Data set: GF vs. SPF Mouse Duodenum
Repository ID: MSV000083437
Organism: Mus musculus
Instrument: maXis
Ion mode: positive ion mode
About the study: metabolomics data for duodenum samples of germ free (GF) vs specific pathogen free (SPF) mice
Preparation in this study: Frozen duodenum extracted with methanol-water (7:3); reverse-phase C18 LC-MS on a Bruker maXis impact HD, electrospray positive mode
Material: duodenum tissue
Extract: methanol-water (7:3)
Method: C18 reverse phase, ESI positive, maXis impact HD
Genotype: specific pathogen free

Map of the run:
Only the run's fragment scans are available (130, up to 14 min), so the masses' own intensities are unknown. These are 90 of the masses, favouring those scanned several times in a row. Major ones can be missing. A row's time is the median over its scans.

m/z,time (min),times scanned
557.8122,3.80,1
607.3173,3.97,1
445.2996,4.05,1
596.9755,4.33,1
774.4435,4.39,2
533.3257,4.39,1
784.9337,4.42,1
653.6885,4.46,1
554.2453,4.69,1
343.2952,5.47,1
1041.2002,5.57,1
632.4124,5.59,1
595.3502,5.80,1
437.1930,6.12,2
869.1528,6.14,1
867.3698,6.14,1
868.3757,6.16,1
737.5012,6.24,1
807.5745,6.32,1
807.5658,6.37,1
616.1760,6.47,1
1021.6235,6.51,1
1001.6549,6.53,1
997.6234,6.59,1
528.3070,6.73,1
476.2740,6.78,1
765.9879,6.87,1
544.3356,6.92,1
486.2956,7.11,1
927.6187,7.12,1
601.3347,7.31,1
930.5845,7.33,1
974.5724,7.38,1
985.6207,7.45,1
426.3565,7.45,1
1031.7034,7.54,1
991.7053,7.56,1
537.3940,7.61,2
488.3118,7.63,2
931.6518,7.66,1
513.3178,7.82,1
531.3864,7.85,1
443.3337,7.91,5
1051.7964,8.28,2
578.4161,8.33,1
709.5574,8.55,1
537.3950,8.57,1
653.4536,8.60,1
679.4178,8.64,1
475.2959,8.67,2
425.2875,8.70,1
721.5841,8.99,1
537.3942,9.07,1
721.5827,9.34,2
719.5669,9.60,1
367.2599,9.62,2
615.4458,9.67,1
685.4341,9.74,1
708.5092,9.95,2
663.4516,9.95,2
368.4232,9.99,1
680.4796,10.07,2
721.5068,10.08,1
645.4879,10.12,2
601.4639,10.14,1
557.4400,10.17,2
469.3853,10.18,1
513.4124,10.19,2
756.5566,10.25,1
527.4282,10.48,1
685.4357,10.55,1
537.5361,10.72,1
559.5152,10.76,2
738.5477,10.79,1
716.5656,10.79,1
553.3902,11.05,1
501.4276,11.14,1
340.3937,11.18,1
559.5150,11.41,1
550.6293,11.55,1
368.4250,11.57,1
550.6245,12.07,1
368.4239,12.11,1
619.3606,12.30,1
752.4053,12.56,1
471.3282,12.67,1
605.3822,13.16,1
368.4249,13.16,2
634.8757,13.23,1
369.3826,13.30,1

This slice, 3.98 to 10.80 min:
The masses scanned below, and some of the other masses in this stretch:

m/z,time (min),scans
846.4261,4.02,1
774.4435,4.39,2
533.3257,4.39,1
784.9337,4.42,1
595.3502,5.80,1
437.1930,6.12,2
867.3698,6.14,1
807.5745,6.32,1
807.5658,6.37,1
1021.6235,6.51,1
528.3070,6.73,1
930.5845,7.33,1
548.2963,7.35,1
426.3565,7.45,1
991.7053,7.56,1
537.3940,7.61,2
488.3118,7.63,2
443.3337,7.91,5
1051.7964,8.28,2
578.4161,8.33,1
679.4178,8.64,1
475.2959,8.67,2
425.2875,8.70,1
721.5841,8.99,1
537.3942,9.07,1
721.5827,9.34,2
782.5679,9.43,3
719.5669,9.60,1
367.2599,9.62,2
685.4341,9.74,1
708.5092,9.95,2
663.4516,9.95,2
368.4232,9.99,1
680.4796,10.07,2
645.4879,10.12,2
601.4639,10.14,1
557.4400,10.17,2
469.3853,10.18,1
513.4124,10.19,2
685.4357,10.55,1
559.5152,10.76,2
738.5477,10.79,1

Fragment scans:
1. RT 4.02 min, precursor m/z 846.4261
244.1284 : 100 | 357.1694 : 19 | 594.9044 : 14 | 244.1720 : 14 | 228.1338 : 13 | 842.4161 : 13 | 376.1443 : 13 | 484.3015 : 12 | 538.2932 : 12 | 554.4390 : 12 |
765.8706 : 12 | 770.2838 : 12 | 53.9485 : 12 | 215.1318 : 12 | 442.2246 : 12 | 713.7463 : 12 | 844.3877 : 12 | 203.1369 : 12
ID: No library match. No confident formula.

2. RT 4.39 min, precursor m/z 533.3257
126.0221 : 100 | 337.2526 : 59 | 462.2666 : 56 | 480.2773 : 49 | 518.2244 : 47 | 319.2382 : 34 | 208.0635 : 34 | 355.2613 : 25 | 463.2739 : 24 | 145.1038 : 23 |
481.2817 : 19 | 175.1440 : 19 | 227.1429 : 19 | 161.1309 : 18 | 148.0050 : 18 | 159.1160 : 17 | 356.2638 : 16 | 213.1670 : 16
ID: Tentatively taurohyocholic acid, CC(CCC(=O)NCCS(=O)(=O)O)C1CCC2C3C(O)C(O)C4CC(O)CCC4(C)C3CCC12C or a related isomer (C26H45NO7S, [M+NH4]+). (p = 0.56). Likely class: Steroids and steroid derivatives.
Ranked candidates for C26H45NO7S [M+NH4]+:
  0.32 taurohyocholic acid, CC(CCC(=O)NCCS(=O)(=O)O)C1CCC2C3C(O)C(O)C4CC(O)CCC4(C)C3CCC12C
  0.16 CC(CCC(=O)NCCS(=O)(=O)O)C1CCC2C3(O)CCC4CC(O)CCC4(C)C3CC(O)C12C
  0.03 CC(CCC(=O)NCCS(=O)(=O)O)C1CCC2C3CC(O)C4CC(O)CCC4(C)C3CC(O)C12C
  0.49 other
Fragment ions:
  126.0221 C2H8NO3S+
  145.1038 C8H17S+
  159.1160 C12H15+
  175.1440 C8H19N2O2+
  208.0635 C7H14NO4S+
  213.1670 C13H25S+
  227.1429 C16H19O+
  319.2382 C19H31N2O2+
  462.2666 C26H40NO4S+
  463.2739 C23H43O7S+ loss of C3H6N2
  480.2773 C26H42NO5S+ loss of 2 H2O + NH3

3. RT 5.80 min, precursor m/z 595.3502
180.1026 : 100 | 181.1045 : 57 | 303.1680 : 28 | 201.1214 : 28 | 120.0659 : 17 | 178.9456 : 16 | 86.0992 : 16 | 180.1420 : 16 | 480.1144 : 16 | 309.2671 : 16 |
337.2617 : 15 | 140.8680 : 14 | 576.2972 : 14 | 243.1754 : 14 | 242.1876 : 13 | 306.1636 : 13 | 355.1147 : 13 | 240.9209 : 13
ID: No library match. No confident formula. Low-mass fragments fit 120.0659 C4H10NO3+.

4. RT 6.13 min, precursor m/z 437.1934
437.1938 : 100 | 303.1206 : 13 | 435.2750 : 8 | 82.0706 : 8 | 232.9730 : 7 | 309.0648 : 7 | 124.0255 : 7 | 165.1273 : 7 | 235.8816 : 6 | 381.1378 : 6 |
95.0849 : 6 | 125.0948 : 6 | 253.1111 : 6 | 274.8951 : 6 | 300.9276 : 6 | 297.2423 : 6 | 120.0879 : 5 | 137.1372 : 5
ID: Tentative composition C24H30NaO6+. This scan alone may not settle the call.

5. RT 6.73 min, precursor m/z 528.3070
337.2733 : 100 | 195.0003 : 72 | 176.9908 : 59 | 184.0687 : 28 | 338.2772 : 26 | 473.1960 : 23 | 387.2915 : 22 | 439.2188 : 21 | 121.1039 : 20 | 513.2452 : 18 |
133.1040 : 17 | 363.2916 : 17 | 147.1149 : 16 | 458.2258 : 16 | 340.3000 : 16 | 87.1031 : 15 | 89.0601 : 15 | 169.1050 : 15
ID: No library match. No confident formula. Low-mass fragments fit 89.0601 C4H9O2+.

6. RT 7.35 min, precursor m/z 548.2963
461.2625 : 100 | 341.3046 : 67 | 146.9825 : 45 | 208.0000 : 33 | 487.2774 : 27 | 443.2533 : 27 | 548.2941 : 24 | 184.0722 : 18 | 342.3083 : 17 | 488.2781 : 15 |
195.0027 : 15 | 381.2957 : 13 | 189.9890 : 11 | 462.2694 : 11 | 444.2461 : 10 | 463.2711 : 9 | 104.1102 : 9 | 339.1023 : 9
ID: Tentatively the lipid LPS 18:0 (C24H48NO9P, [M+Na]+). (p = 0.62).
Fragment ions:
  146.9825 C2H5NaO4P+
  189.9890 C5H5NO5P+
  195.0027 C3H9NaO6P+
  341.3046 C21H41O3+
  443.2533 C21H41NaO6P+
  461.2625 C21H43NaO7P+ loss of C3H5NO2
  487.2774 C23H45NaO7P+ loss of CH3NO2
  488.2781 C24H43NO7P+
  548.2941 C24H48NNaO9P+ (precursor)

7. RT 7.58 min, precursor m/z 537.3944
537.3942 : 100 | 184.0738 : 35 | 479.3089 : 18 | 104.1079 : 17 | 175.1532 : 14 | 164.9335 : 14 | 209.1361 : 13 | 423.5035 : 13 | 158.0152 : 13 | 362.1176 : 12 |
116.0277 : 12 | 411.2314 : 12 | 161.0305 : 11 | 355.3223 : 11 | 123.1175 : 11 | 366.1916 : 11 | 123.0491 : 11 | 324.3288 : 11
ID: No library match. No confident formula. Low-mass fragments fit 123.1175 C9H15+.

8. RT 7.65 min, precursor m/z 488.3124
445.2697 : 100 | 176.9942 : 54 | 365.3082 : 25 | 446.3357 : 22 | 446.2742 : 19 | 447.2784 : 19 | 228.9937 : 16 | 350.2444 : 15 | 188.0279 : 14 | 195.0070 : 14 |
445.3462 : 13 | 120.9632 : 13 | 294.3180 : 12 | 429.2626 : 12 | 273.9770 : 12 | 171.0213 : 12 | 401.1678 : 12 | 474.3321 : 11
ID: Ion formula C23H48NNaO6P+; adduct and structure open. This scan alone may not settle the call.

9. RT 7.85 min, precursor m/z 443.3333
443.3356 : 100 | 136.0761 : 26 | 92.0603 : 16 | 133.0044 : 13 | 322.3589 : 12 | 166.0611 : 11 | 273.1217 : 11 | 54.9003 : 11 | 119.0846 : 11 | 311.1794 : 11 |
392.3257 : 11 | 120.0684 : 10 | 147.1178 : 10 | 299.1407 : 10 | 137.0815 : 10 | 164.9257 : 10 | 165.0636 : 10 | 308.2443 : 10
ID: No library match. No confident formula. Low-mass fragments fit 136.0761 C8H10NO+.

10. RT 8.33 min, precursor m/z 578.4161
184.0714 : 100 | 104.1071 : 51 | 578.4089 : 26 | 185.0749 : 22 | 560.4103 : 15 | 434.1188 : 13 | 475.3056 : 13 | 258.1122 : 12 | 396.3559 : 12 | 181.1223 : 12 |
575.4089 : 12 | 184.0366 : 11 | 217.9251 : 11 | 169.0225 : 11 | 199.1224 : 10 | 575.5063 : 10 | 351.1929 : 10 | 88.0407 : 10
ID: Ion formula C30H61NO7P+; adduct and structure open.

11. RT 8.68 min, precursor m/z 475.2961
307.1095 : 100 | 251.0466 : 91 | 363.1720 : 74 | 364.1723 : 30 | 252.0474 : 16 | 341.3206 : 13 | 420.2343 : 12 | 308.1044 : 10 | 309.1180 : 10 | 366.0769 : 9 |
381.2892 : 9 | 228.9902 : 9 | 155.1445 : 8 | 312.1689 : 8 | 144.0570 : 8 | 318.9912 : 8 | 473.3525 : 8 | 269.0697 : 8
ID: C28H44O4P+; most likely C28H43O4P as [M+H]+. No structure assigned. (p = 0.77).
Ranked candidates for C28H43O4P [M+H]+:
  0.39 CC(C)(C)CC(C)(C)c1ccc(OP(=O)(O)Oc2ccc(C(C)(C)CC(C)(C)C)cc2)cc1
  0.15 bis(4-tert-butylphenyl) 2-ethylhexyl phosphate, CCCCC(CC)COP(=O)(Oc1ccc(C(C)(C)C)cc1)Oc1ccc(C(C)(C)C)cc1
  0.04 2-hexyldecyl diphenyl phosphate, CCCCCCCCC(CCCCCC)COP(=O)(Oc1ccccc1)Oc1ccccc1
  0.42 other
Fragment ions:
  251.0466 C12H12O4P+
  307.1095 C16H20O4P+
  341.3206 C25H41+
  363.1720 C20H28O4P+

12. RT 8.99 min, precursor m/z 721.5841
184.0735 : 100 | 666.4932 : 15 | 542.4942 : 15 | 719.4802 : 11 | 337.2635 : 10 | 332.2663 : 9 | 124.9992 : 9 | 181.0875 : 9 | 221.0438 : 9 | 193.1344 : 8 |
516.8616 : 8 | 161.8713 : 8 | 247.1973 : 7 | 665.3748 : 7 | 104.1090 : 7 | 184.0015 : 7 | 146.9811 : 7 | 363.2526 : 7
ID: C39H82N2O7P+; most likely C39H81N2O7P as [M+H]+. No structure assigned. (p = 0.74).
Fragment ions:
  124.9992 C2H6O4P+
  184.0015 C3H7NO6P+
  184.0735 C5H15NO4P+
  337.2635 C23H33N2+
  363.2526 C22H35O4+
  542.4942 C36H64NO2+

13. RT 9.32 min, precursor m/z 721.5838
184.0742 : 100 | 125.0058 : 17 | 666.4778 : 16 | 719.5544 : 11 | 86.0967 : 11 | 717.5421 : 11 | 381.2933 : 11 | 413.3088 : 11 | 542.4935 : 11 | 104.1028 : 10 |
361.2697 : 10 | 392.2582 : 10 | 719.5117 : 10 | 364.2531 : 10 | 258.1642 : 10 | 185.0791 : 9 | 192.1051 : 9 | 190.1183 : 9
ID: Tentative composition C39H82N2O7P+. (p = 0.58).
Fragment ions:
  86.0967 C5H12N+
  184.0742 C5H15NO4P+
  542.4935 C36H64NO2+

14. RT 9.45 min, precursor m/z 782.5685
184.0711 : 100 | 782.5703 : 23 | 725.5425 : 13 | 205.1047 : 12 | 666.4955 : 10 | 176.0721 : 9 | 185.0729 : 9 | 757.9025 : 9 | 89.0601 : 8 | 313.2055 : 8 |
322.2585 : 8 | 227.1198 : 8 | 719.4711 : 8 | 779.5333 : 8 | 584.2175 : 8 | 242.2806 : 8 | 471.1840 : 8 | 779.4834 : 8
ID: Tentative composition C44H81NO8P+.

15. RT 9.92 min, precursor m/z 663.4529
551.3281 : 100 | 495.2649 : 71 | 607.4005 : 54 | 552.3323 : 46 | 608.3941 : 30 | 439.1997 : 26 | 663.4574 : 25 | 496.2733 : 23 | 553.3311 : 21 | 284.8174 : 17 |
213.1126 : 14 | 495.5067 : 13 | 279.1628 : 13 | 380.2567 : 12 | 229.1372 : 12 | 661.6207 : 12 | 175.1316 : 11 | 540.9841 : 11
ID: Likely Tris(2,4-di-tert-butylphenyl)phosphate, CC(C)(C)c1ccc(OP(=O)(Oc2ccc(C(C)(C)C)cc2C(C)(C)C)Oc2ccc(C(C)(C)C)cc2C(C)(C)C)c(C(C)(C)C)c1 or a close isomer (C42H63O4P, [M+H]+).

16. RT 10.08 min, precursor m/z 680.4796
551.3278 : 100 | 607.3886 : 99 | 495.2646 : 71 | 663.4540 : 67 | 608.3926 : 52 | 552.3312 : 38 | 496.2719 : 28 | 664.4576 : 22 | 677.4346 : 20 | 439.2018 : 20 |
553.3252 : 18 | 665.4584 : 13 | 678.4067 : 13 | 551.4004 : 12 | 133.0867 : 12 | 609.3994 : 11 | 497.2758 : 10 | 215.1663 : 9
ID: Likely Tris(2,4-di-tert-butylphenyl)phosphate, CC(C)(C)c1ccc(OP(=O)(Oc2ccc(C(C)(C)C)cc2C(C)(C)C)Oc2ccc(C(C)(C)C)cc2C(C)(C)C)c(C(C)(C)C)c1 (C42H63O4P, [M+NH4]+). (p = 0.79). Likely class: Organic phosphoric acids and derivatives.
Ranked candidates for C42H63O4P [M+NH4]+:
  0.79 Tris(2,4-di-tert-butylphenyl)phosphate, CC(C)(C)c1ccc(OP(=O)(Oc2ccc(C(C)(C)C)cc2C(C)(C)C)Oc2ccc(C(C)(C)C)cc2C(C)(C)C)c(C(C)(C)C)c1
  0.21 other
Fragment ions:
  439.2018 C26H32O4P+
  495.2646 C30H40O4P+
  496.2719 C30H41O4P+•
  551.3278 C34H48O4P+
  607.3886 C38H56O4P+ loss of C4H11N
  663.4540 C42H64O4P+ loss of NH3

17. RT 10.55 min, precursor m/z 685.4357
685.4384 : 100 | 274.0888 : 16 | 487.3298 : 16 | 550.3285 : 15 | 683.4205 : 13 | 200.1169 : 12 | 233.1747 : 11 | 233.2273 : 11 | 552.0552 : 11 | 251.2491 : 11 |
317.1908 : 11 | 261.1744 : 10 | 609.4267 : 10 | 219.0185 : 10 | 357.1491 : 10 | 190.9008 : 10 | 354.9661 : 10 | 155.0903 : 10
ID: Tentative composition C42H63NaO4P+. This ion alone may not settle the call.

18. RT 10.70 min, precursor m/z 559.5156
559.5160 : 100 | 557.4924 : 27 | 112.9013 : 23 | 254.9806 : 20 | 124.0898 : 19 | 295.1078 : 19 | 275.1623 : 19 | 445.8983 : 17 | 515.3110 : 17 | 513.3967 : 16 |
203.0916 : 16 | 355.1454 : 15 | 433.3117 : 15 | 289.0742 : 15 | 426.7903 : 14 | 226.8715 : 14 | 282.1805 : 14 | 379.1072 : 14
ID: Tentative composition C34H68N2NaO2+. This ion alone may not settle the call. Much of the strong signal is not assigned to this ion.

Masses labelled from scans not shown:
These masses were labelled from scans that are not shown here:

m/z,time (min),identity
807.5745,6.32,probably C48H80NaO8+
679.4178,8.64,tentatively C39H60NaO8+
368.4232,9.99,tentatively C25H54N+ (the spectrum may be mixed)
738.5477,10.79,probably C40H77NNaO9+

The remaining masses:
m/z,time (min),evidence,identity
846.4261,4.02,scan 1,unlabelled
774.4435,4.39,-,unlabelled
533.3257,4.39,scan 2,"tentatively taurohyocholic acid or an isomer, C26H45NO7S [M+NH4]+"
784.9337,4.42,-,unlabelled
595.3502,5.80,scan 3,unlabelled
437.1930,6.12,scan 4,tentatively C24H30NaO6+
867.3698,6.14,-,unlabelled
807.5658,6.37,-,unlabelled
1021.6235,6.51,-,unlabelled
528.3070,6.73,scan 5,unlabelled
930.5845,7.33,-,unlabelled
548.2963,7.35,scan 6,"tentatively LPS 18:0, C24H48NO9P [M+Na]+"
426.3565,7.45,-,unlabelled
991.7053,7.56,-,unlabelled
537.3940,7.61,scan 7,unlabelled
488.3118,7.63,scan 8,probably C23H48NNaO6P+
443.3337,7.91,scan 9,unlabelled
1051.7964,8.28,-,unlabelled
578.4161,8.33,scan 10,probably C30H61NO7P+
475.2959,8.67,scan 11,probably C28H43O4P [M+H]+
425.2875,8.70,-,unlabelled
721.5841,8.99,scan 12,probably C39H81N2O7P [M+H]+
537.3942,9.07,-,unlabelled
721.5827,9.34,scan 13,tentatively C39H82N2O7P+
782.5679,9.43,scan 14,tentatively C44H81NO8P+
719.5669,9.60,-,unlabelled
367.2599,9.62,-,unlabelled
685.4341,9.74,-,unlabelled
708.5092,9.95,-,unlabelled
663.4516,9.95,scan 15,"likely Tris(2,4-di-tert-butylphenyl)phosphate or an isomer, C42H63O4P [M+H]+, usually a lab contaminant"
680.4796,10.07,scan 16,"likely Tris(2,4-di-tert-butylphenyl)phosphate, C42H63O4P [M+NH4]+, usually a lab contaminant"
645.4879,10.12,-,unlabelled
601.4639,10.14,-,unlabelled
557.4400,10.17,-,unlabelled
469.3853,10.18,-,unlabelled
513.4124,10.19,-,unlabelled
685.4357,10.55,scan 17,tentatively C42H63NaO4P+
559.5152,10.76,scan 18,tentatively C34H68N2NaO2+ (the spectrum may be mixed)